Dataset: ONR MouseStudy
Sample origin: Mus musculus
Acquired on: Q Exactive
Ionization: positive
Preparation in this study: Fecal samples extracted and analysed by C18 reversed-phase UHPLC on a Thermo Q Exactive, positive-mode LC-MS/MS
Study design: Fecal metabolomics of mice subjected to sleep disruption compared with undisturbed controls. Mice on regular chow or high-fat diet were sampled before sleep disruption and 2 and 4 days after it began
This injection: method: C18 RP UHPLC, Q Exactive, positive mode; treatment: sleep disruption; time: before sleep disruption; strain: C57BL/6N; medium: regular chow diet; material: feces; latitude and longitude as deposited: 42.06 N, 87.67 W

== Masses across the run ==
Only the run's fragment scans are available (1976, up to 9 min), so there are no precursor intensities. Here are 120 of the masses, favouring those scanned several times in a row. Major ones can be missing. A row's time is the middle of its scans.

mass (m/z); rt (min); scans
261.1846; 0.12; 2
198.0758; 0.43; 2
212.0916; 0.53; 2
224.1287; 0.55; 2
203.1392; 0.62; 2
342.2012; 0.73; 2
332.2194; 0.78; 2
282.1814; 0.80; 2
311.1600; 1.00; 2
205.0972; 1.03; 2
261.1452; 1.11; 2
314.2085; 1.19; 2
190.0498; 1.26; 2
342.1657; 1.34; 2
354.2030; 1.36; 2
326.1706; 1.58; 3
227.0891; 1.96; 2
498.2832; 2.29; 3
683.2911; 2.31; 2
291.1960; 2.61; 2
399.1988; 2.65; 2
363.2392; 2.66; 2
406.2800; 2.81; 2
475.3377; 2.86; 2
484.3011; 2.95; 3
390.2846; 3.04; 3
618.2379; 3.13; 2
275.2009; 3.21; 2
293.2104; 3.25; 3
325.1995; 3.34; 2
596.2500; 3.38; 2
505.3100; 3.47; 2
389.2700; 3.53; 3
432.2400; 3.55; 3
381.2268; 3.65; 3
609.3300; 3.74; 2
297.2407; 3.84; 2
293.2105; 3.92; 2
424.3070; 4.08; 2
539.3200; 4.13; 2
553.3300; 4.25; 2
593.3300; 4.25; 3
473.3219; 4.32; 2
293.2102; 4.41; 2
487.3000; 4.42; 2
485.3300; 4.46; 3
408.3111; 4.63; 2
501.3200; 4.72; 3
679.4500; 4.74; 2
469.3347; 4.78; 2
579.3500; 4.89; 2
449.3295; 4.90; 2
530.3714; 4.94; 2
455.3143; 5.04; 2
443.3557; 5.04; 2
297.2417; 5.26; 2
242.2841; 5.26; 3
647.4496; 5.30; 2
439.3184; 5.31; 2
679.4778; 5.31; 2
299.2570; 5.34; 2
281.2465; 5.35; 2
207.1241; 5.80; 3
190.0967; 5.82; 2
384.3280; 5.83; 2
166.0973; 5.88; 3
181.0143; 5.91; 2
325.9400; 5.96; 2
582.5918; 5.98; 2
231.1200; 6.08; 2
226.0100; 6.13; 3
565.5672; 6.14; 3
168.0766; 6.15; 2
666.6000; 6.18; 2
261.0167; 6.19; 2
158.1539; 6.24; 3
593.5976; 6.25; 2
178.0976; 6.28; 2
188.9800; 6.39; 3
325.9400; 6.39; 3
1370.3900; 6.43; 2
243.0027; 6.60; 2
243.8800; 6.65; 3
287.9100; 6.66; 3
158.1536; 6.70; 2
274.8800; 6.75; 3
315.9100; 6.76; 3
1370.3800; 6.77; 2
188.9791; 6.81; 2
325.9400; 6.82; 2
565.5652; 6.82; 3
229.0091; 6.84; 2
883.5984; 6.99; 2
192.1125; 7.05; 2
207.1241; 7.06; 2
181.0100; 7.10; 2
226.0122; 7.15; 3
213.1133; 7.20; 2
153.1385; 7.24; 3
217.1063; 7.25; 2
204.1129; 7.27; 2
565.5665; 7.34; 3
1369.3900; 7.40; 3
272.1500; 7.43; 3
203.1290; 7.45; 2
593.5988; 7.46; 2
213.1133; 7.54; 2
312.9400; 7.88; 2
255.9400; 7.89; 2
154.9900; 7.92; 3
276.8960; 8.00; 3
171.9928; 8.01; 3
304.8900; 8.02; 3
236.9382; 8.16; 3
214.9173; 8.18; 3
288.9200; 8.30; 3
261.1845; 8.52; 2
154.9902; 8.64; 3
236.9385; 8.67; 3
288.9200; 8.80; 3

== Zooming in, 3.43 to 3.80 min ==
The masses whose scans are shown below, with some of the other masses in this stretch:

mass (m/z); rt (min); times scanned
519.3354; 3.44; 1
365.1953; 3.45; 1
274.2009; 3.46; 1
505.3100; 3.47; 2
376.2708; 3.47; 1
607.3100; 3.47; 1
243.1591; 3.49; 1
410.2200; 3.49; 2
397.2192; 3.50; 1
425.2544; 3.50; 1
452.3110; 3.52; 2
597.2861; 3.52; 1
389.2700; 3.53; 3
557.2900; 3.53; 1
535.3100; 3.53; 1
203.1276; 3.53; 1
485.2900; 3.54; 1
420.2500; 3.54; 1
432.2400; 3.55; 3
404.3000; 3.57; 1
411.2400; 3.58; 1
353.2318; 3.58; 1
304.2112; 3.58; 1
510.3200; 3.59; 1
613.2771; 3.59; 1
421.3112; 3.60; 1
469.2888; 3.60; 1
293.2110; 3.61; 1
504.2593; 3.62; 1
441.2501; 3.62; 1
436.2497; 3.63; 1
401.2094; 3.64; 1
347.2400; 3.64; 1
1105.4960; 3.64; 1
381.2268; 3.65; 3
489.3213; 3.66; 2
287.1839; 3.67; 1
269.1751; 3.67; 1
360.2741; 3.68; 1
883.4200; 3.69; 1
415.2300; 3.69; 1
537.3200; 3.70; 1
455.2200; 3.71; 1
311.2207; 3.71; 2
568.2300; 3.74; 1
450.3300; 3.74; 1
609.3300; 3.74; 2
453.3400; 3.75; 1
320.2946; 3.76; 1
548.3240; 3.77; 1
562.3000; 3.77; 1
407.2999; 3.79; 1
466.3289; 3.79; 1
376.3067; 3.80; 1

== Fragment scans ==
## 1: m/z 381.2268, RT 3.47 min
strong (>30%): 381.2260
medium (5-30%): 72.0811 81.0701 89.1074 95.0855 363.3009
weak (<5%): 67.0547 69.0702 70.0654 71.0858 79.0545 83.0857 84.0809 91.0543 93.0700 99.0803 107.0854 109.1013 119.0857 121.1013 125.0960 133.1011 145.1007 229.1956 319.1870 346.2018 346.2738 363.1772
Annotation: Fragments with one fitting formula: 145.1007 C11H13+, 119.0857 C9H11+, 109.1013 C8H13+, 107.0854 C8H11+, 95.0855 C7H11+, 93.0700 C7H9+, 91.0543 C7H7+, 89.1074 C4H13N2+, 84.0809 C5H10N+, 83.0857 C6H11+, 81.0701 C6H9+, 79.0545 C6H7+, 72.0811 C4H10N+, 71.0858 C5H11+, 70.0654 C4H8N+, 69.0702 C5H9+, 67.0547 C5H7+. Possible markers: 84.0809 (lysine or pipecolate immonium), 70.0654 (proline immonium). Formula: undetermined. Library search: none.

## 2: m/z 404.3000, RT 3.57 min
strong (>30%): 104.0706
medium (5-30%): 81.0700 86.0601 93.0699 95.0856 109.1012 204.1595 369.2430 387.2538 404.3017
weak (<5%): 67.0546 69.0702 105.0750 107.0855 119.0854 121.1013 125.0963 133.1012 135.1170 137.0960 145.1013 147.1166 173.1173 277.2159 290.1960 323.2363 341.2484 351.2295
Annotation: Tentative composition C21H42NO6+. A better scan would help confirm this. (p = 0.72).
Peak formulas, by exact mass: 67.0546 = C5H7+ | 81.0700 = C6H9+ | 93.0699 = C7H9+ | 95.0856 = C7H11+ | 107.0855 = C8H11+ | 109.1012 = C8H13+ | 145.1013 = C11H13+ | 173.1173 = C9H17O3+ | 204.1595 = C10H22NO3+ | 404.3017 = C21H42NO6+ precursor

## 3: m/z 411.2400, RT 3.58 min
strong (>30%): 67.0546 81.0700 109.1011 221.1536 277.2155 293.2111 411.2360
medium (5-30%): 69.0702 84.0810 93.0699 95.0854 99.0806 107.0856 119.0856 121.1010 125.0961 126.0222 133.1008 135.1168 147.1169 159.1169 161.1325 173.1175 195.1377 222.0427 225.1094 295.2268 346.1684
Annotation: Fragments with one fitting formula: 161.1325 C12H17+, 159.1169 C12H15+, 147.1169 C11H15+, 135.1168 C10H15+, 119.0856 C9H11+, 109.1011 C8H13+, 107.0856 C8H11+, 95.0854 C7H11+, 93.0699 C7H9+, 84.0810 C5H10N+, 81.0700 C6H9+, 69.0702 C5H9+, 67.0546 C5H7+. Possible markers: 84.0810 (lysine or pipecolate immonium). Formula candidates: C23H31N4O3+, score 0.23. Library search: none.

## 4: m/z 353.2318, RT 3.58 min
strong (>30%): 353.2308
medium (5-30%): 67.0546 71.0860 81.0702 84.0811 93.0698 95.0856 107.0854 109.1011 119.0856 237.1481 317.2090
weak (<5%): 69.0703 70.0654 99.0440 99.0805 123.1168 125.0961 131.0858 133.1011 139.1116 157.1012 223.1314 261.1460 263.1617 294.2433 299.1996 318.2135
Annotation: Precursor loses 3 H2O to 299.1996. Fragments with one fitting formula: 157.1012 C12H13+, 131.0858 C10H11+, 123.1168 C9H15+, 119.0856 C9H11+, 109.1011 C8H13+, 107.0854 C8H11+, 95.0856 C7H11+, 93.0698 C7H9+, 84.0811 C5H10N+, 81.0702 C6H9+, 71.0860 C5H11+, 70.0654 C4H8N+, 69.0703 C5H9+, 67.0546 C5H7+. Possible markers: 84.0811 (lysine or pipecolate immonium), 70.0654 (proline immonium). Formula: undetermined. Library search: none.

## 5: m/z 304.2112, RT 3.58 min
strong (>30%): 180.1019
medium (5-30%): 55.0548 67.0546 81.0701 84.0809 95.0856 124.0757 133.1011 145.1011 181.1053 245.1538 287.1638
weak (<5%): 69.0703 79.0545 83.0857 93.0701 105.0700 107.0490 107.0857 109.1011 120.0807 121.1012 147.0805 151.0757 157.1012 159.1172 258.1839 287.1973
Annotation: Tentative composition C15H30NO5+. This spectrum alone may not be enough to confirm it. Some main peaks are unassigned, so the spectrum may be mixed.

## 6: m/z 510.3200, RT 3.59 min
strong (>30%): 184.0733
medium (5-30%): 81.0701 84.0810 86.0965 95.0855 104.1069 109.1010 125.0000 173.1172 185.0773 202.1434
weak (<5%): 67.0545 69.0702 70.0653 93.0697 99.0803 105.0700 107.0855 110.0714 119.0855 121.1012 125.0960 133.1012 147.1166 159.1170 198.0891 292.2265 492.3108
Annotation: A weak lead: LPC 16:1;O, C24H48NO8P, [M+H]+. A better scan would help confirm this. (p = 0.85).
Peak formulas, by exact mass: 81.0701 = C6H9+ | 84.0810 = C5H10N+ | 86.0965 = C5H12N+ | 93.0697 = C7H9+ | 95.0855 = C7H11+ | 104.1069 = C5H14NO+ | 109.1010 = C8H13+ | 125.0000 = C2H6O4P+ | 125.0960 = C8H13O+ | 173.1172 = C9H17O3+ | 184.0733 = C5H15NO4P+ | 202.1434 = C10H20NO3+ | 492.3108 = C24H47NO7P+

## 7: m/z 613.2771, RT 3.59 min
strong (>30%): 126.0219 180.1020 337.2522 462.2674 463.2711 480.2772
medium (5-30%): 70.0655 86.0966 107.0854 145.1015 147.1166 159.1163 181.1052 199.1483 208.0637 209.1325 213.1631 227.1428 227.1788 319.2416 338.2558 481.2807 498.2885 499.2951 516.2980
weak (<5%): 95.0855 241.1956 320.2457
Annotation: [M+NH4]+ of C26H45NO10S2; a weak lead is 3-Sulfocholyltaurine, CC(CCC(=O)NCCS(=O)(=O)O)C1CCC2C3C(O)CC4CC(OS(=O)(=O)O)CCC4(C)C3CC(O)C12C or something close to it. (p = 0.52). Likely class: Steroids and steroid derivatives.
Ranked candidates for C26H45NO10S2 [M+NH4]+: 3-Sulfocholyltaurine, CC(CCC(=O)NCCS(=O)(=O)O)C1CCC2C3C(O)CC4CC(OS(=O)(=O)O)CCC4(C)C3CC(O)C12C (0.28) | CC(CCC(=O)NCCS(=O)(=O)O)C1CCC2C3C(OS(=O)(=O)O)CC4CC(O)CCC4(C)C3CC(O)C12C (0.14) | CC(CCC(=O)NCCS(=O)(=O)O)C1CCC2C3C(O)CC4CC(O)CCC4(C)C3CC(OS(=O)(=O)O)C12C (in silico) (0.03) | other (0.55)
Peak formulas, by exact mass: 70.0655 = C4H8N+ | 86.0966 = C5H12N+ | 95.0855 = C7H11+ | 107.0854 = C8H11+ | 126.0219 = C2H8NO3S+ | 145.1015 = C11H13+ | 147.1166 = C11H15+ | 159.1163 = C12H15+ | 180.1020 = C10H14NO2+ | 199.1483 = C15H19+ | 208.0637 = C7H14NO4S+ | 213.1631 = C16H21+ | 227.1428 = C16H19O+ | 227.1788 = C17H23+ | 241.1956 = C18H25+ | 480.2772 = C22H42NO10+ | 498.2885 = C23H48NO6S2+ | 499.2951 = C23H47O9S+ | 516.2980 = C26H46NO7S+

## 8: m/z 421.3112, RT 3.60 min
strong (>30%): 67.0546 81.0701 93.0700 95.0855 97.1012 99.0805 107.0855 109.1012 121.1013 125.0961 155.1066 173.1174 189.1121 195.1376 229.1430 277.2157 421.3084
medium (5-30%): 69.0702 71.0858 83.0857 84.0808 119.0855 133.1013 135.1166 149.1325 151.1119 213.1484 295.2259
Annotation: Fragments with one fitting formula: 149.1325 C11H17+, 135.1166 C10H15+, 119.0855 C9H11+, 109.1012 C8H13+, 107.0855 C8H11+, 97.1012 C7H13+, 95.0855 C7H11+, 93.0700 C7H9+, 84.0808 C5H10N+, 83.0857 C6H11+, 81.0701 C6H9+, 71.0858 C5H11+, 69.0702 C5H9+, 67.0546 C5H7+. Possible markers: 84.0808 (lysine or pipecolate immonium). Formula: undetermined. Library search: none.

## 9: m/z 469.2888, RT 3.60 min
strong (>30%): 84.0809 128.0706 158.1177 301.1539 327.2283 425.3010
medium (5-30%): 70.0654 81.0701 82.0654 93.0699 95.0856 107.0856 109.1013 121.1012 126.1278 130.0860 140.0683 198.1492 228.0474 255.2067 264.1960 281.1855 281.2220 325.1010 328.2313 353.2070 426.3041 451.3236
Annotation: Precursor loses CO2 to 425.3010. Fragments with one fitting formula: 126.1278 C8H16N+, 109.1013 C8H13+, 107.0856 C8H11+, 95.0856 C7H11+, 93.0699 C7H9+, 84.0809 C5H10N+, 82.0654 C5H8N+, 81.0701 C6H9+, 70.0654 C4H8N+. Possible markers: 84.0809 (lysine or pipecolate immonium), 70.0654 (proline immonium). Formula: undetermined. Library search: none.

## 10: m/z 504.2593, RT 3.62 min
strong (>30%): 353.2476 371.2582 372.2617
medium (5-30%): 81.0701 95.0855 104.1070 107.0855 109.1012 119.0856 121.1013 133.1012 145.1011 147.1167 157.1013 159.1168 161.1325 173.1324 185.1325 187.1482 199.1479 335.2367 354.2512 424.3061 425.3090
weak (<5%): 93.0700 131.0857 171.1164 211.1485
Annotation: Tentative composition C24H42NO8S+.

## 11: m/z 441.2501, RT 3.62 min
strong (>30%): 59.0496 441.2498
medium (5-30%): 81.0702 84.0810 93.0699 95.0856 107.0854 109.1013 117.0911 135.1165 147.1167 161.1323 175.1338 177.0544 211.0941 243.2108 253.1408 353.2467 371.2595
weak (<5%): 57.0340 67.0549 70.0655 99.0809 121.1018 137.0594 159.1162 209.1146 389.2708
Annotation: Fragments with one fitting formula: 161.1323 C12H17+, 147.1167 C11H15+, 135.1165 C10H15+, 109.1013 C8H13+, 107.0854 C8H11+, 95.0856 C7H11+, 93.0699 C7H9+, 84.0810 C5H10N+, 81.0702 C6H9+, 70.0655 C4H8N+, 67.0549 C5H7+, 59.0496 C3H7O+, 57.0340 C3H5O+. Possible markers: 84.0810 (lysine or pipecolate immonium). Formula candidates: C24H33N4O4+, score 0.13. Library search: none.

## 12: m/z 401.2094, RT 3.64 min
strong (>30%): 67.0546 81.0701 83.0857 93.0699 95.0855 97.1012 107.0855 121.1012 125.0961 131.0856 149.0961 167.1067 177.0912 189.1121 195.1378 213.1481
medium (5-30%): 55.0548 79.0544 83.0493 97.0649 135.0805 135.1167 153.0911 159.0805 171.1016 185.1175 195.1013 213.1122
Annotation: Fragments with one fitting formula: 135.1167 C10H15+, 131.0856 C10H11+, 107.0855 C8H11+, 97.1012 C7H13+, 95.0855 C7H11+, 93.0699 C7H9+, 83.0857 C6H11+, 81.0701 C6H9+, 79.0544 C6H7+, 67.0546 C5H7+, 55.0548 C4H7+. Formula candidates: C19H33N2O5S+, score 0.16; C20H34O6P+, score 0.16. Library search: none. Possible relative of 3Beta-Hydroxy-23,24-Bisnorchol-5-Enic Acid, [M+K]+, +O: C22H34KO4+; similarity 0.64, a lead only.

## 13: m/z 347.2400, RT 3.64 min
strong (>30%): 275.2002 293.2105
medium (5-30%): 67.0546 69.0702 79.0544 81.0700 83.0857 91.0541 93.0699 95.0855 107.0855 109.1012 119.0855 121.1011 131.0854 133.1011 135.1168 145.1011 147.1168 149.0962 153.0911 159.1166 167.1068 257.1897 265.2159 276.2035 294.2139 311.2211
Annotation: Likely formula C18H34O6 ([M+H]+, ion C18H35O6+). (p = 1.00).
Peak formulas, by exact mass: 67.0546 = C5H7+ | 69.0702 = C5H9+ | 79.0544 = C6H7+ | 81.0700 = C6H9+ | 83.0857 = C6H11+ | 91.0541 = C7H7+ | 93.0699 = C7H9+ | 95.0855 = C7H11+ | 107.0855 = C8H11+ | 109.1012 = C8H13+ | 119.0855 = C9H11+ | 131.0854 = C10H11+ | 135.1168 = C10H15+ | 145.1011 = C11H13+ | 147.1168 = C11H15+ | 149.0962 = C10H13O+ | 153.0911 = C9H13O2+ | 159.1166 = C12H15+ | 167.1068 = C10H15O2+ | 257.1897 = C18H25O+ | 265.2159 = C17H29O2+ | 275.2002 = C18H27O2+ | 293.2105 = C18H29O3+ | 311.2211 = C18H31O4+

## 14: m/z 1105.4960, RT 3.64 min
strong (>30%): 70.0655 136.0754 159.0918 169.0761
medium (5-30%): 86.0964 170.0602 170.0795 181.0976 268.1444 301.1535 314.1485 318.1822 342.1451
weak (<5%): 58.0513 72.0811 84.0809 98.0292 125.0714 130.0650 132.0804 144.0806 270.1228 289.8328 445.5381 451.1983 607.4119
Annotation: Fragments with one fitting formula: 86.0964 C5H12N+, 70.0655 C4H8N+. Possible markers: 70.0655 (proline immonium). Formula: undetermined. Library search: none.

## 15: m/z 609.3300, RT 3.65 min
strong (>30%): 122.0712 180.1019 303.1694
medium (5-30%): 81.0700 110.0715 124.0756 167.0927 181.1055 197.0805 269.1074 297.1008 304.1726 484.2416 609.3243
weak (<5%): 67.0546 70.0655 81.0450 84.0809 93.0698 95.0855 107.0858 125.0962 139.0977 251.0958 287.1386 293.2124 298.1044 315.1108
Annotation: Likely formula C33H44N4O7 ([M+H]+, ion C33H45N4O7+). (p = 0.79). Likely class: Tetrapyrroles and derivatives. A better scan would help confirm this.
Ranked candidates for C33H44N4O7 [M+H]+: CCC1=C(C)C(Cc2[nH]c(Cc3[nH]c(CC4NC(=O)C(C)=C4CCO)c(C)c3CCC(=O)O)c(CCC(=O)O)c2C)NC1=O (0.22) | CC=C1C(=O)NC(Cc2[nH]c(Cc3[nH]c(=CC4NC(=O)C(C)C4CC)c(=CO)c3CCC(=O)O)c(CCC(=O)O)c2C)C1C (0.03) | CCC1C(=O)NC(Cc2[nH]c(Cc3[nH]c(C=C4NC(=O)C(C)C4CC)c(C)c3CCC(=O)O)c(CCC(=O)O)c2C)C1=CO (0.03) | other (0.72)
Peak formulas, by exact mass: 70.0655 = C4H8N+ | 81.0450 = C4H5N2+ | 81.0700 = C6H9+ | 84.0809 = C5H10N+ | 107.0858 = C8H11+ | 110.0715 = C5H8N3+ | 122.0712 = C6H8N3+ | 125.0962 = C8H13O+ | 139.0977 = C6H11N4+ | 180.1019 = C10H14NO2+ | 197.0805 = C10H13O4+ | 287.1386 = C16H19N2O3+ | 297.1008 = C20H13N2O+ | 303.1694 = C17H23N2O3+ | 484.2416 = C26H34N3O6+ | 609.3243 = C33H45N4O7+ precursor

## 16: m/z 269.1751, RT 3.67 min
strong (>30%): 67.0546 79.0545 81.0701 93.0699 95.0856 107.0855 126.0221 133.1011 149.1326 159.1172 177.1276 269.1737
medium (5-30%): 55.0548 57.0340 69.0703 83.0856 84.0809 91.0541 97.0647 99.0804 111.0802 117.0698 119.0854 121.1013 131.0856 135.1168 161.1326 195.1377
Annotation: Fragments with one fitting formula: 161.1326 C12H17+, 149.1326 C11H17+, 135.1168 C10H15+, 119.0854 C9H11+, 107.0855 C8H11+, 95.0856 C7H11+, 93.0699 C7H9+, 91.0541 C7H7+, 84.0809 C5H10N+, 83.0856 C6H11+, 81.0701 C6H9+, 79.0545 C6H7+, 69.0703 C5H9+, 67.0546 C5H7+, 57.0340 C3H5O+, 55.0548 C4H7+. Possible markers: 91.0541 (benzyl or tropylium). Formula candidates: C16H21N4+, score 0.11. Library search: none.

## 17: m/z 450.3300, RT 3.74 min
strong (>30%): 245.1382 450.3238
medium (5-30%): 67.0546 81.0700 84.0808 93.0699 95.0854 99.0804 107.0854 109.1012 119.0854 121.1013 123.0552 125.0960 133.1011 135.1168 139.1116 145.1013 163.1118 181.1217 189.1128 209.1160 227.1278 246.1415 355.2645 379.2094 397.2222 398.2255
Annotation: Fragments with one fitting formula: 145.1013 C11H13+, 135.1168 C10H15+, 119.0854 C9H11+, 109.1012 C8H13+, 107.0854 C8H11+, 95.0854 C7H11+, 93.0699 C7H9+, 84.0808 C5H10N+, 81.0700 C6H9+, 67.0546 C5H7+. Formula: undetermined. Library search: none.

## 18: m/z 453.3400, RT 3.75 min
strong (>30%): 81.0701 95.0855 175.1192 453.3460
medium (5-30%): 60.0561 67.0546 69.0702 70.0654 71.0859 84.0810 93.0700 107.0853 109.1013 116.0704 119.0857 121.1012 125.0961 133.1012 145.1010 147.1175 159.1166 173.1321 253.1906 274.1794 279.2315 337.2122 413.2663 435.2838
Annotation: Fragments with one fitting formula: 173.1321 C13H17+, 159.1166 C12H15+, 147.1175 C11H15+, 145.1010 C11H13+, 119.0857 C9H11+, 116.0704 C5H10NO2+, 109.1013 C8H13+, 107.0853 C8H11+, 95.0855 C7H11+, 93.0700 C7H9+, 84.0810 C5H10N+, 81.0701 C6H9+, 71.0859 C5H11+, 70.0654 C4H8N+, 69.0702 C5H9+, 67.0546 C5H7+. Possible markers: 84.0810 (lysine or pipecolate immonium). Formula: undetermined. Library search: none.

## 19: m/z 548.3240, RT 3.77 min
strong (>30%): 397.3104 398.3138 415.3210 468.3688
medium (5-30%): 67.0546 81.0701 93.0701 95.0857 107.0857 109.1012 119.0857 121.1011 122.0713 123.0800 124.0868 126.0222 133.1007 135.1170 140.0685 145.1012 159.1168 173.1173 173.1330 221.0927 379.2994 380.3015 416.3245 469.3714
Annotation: Tentative composition C27H50NO8S+. (p = 0.64).
Peak formulas, by exact mass: 67.0546 = C5H7+ | 81.0701 = C6H9+ | 93.0701 = C7H9+ | 95.0857 = C7H11+ | 107.0857 = C8H11+ | 109.1012 = C8H13+ | 119.0857 = C9H11+ | 123.0800 = C8H11O+ | 135.1170 = C10H15+ | 145.1012 = C11H13+ | 159.1168 = C12H15+ | 173.1173 = C9H17O3+ | 173.1330 = C13H17+ | 415.3210 = C24H47O3S+ | 468.3688 = C27H50NO5+

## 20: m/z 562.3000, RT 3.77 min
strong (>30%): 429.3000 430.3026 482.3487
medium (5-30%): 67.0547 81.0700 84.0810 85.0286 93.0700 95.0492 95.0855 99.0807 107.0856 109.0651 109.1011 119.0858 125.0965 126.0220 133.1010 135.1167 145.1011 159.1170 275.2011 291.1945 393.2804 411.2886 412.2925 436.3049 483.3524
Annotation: Tentative composition C27H48NO9S+.

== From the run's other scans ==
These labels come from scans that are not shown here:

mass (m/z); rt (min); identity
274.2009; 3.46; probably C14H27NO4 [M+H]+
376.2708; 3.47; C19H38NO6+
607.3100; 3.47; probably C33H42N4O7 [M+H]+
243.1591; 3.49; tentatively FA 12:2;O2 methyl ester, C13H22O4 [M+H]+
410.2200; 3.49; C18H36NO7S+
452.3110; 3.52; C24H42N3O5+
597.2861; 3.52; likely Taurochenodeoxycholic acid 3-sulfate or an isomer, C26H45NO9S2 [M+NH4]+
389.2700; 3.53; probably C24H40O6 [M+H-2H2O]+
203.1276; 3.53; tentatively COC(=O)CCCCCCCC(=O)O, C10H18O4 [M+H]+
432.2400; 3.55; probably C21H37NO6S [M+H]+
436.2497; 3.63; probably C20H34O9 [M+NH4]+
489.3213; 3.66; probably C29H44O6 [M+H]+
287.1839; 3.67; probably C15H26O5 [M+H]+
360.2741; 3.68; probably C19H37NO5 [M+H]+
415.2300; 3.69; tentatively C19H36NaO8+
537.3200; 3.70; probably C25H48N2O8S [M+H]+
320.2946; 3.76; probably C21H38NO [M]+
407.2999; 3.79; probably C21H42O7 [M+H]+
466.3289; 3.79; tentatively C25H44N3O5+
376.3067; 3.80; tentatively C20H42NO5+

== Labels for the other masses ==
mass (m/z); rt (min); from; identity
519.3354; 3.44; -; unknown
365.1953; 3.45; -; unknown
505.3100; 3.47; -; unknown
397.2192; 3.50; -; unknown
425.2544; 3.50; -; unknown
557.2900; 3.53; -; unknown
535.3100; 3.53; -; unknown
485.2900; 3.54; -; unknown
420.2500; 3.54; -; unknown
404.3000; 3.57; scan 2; tentatively C21H42NO6+
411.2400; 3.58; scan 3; unknown
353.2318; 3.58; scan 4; unknown
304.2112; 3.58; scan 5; tentatively C15H30NO5+ (the spectrum may be mixed)
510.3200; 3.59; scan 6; tentatively LPC 16:1;O, C24H48NO8P [M+H]+
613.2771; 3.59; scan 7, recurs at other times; tentatively 3-Sulfocholyltaurine or an isomer, C26H45NO10S2 [M+NH4]+ (perhaps background, or a peak's tail)
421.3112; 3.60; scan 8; unknown
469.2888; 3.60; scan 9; unknown
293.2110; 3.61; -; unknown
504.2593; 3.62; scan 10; tentatively C24H42NO8S+
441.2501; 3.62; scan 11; unknown
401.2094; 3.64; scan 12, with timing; probably [M+H-H2O]+ of the molecule that gives 436.2497 (C20H34O9)
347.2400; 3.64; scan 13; probably C18H34O6 [M+H]+
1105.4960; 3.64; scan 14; unknown
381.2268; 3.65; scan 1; unknown
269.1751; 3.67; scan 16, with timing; probably [M+H-H2O]+ of the molecule that gives 287.1839 (C15H26O5)
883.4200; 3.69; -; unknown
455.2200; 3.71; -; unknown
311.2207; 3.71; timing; probably [M+H-2H2O]+ of the molecule that gives 347.2400 (C18H34O6)
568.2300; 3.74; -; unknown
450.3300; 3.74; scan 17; unknown
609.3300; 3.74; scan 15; probably C33H44N4O7 [M+H]+
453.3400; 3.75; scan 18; unknown
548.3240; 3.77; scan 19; tentatively C27H50NO8S+
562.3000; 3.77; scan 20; tentatively C27H48NO9S+

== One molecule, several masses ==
- At 3.63 min, 2 masses probably come from one molecule, C20H34O9: 436.2497 [M+NH4]+ and 401.2094 [M+H-H2O]+.
- At 3.64 min, 2 masses probably come from one molecule, C18H34O6: 347.2400 [M+H]+ and 311.2207 [M+H-2H2O]+.
- At 3.67 min, 2 masses probably come from one molecule, C15H26O5: 287.1839 [M+H]+ and 269.1751 [M+H-H2O]+.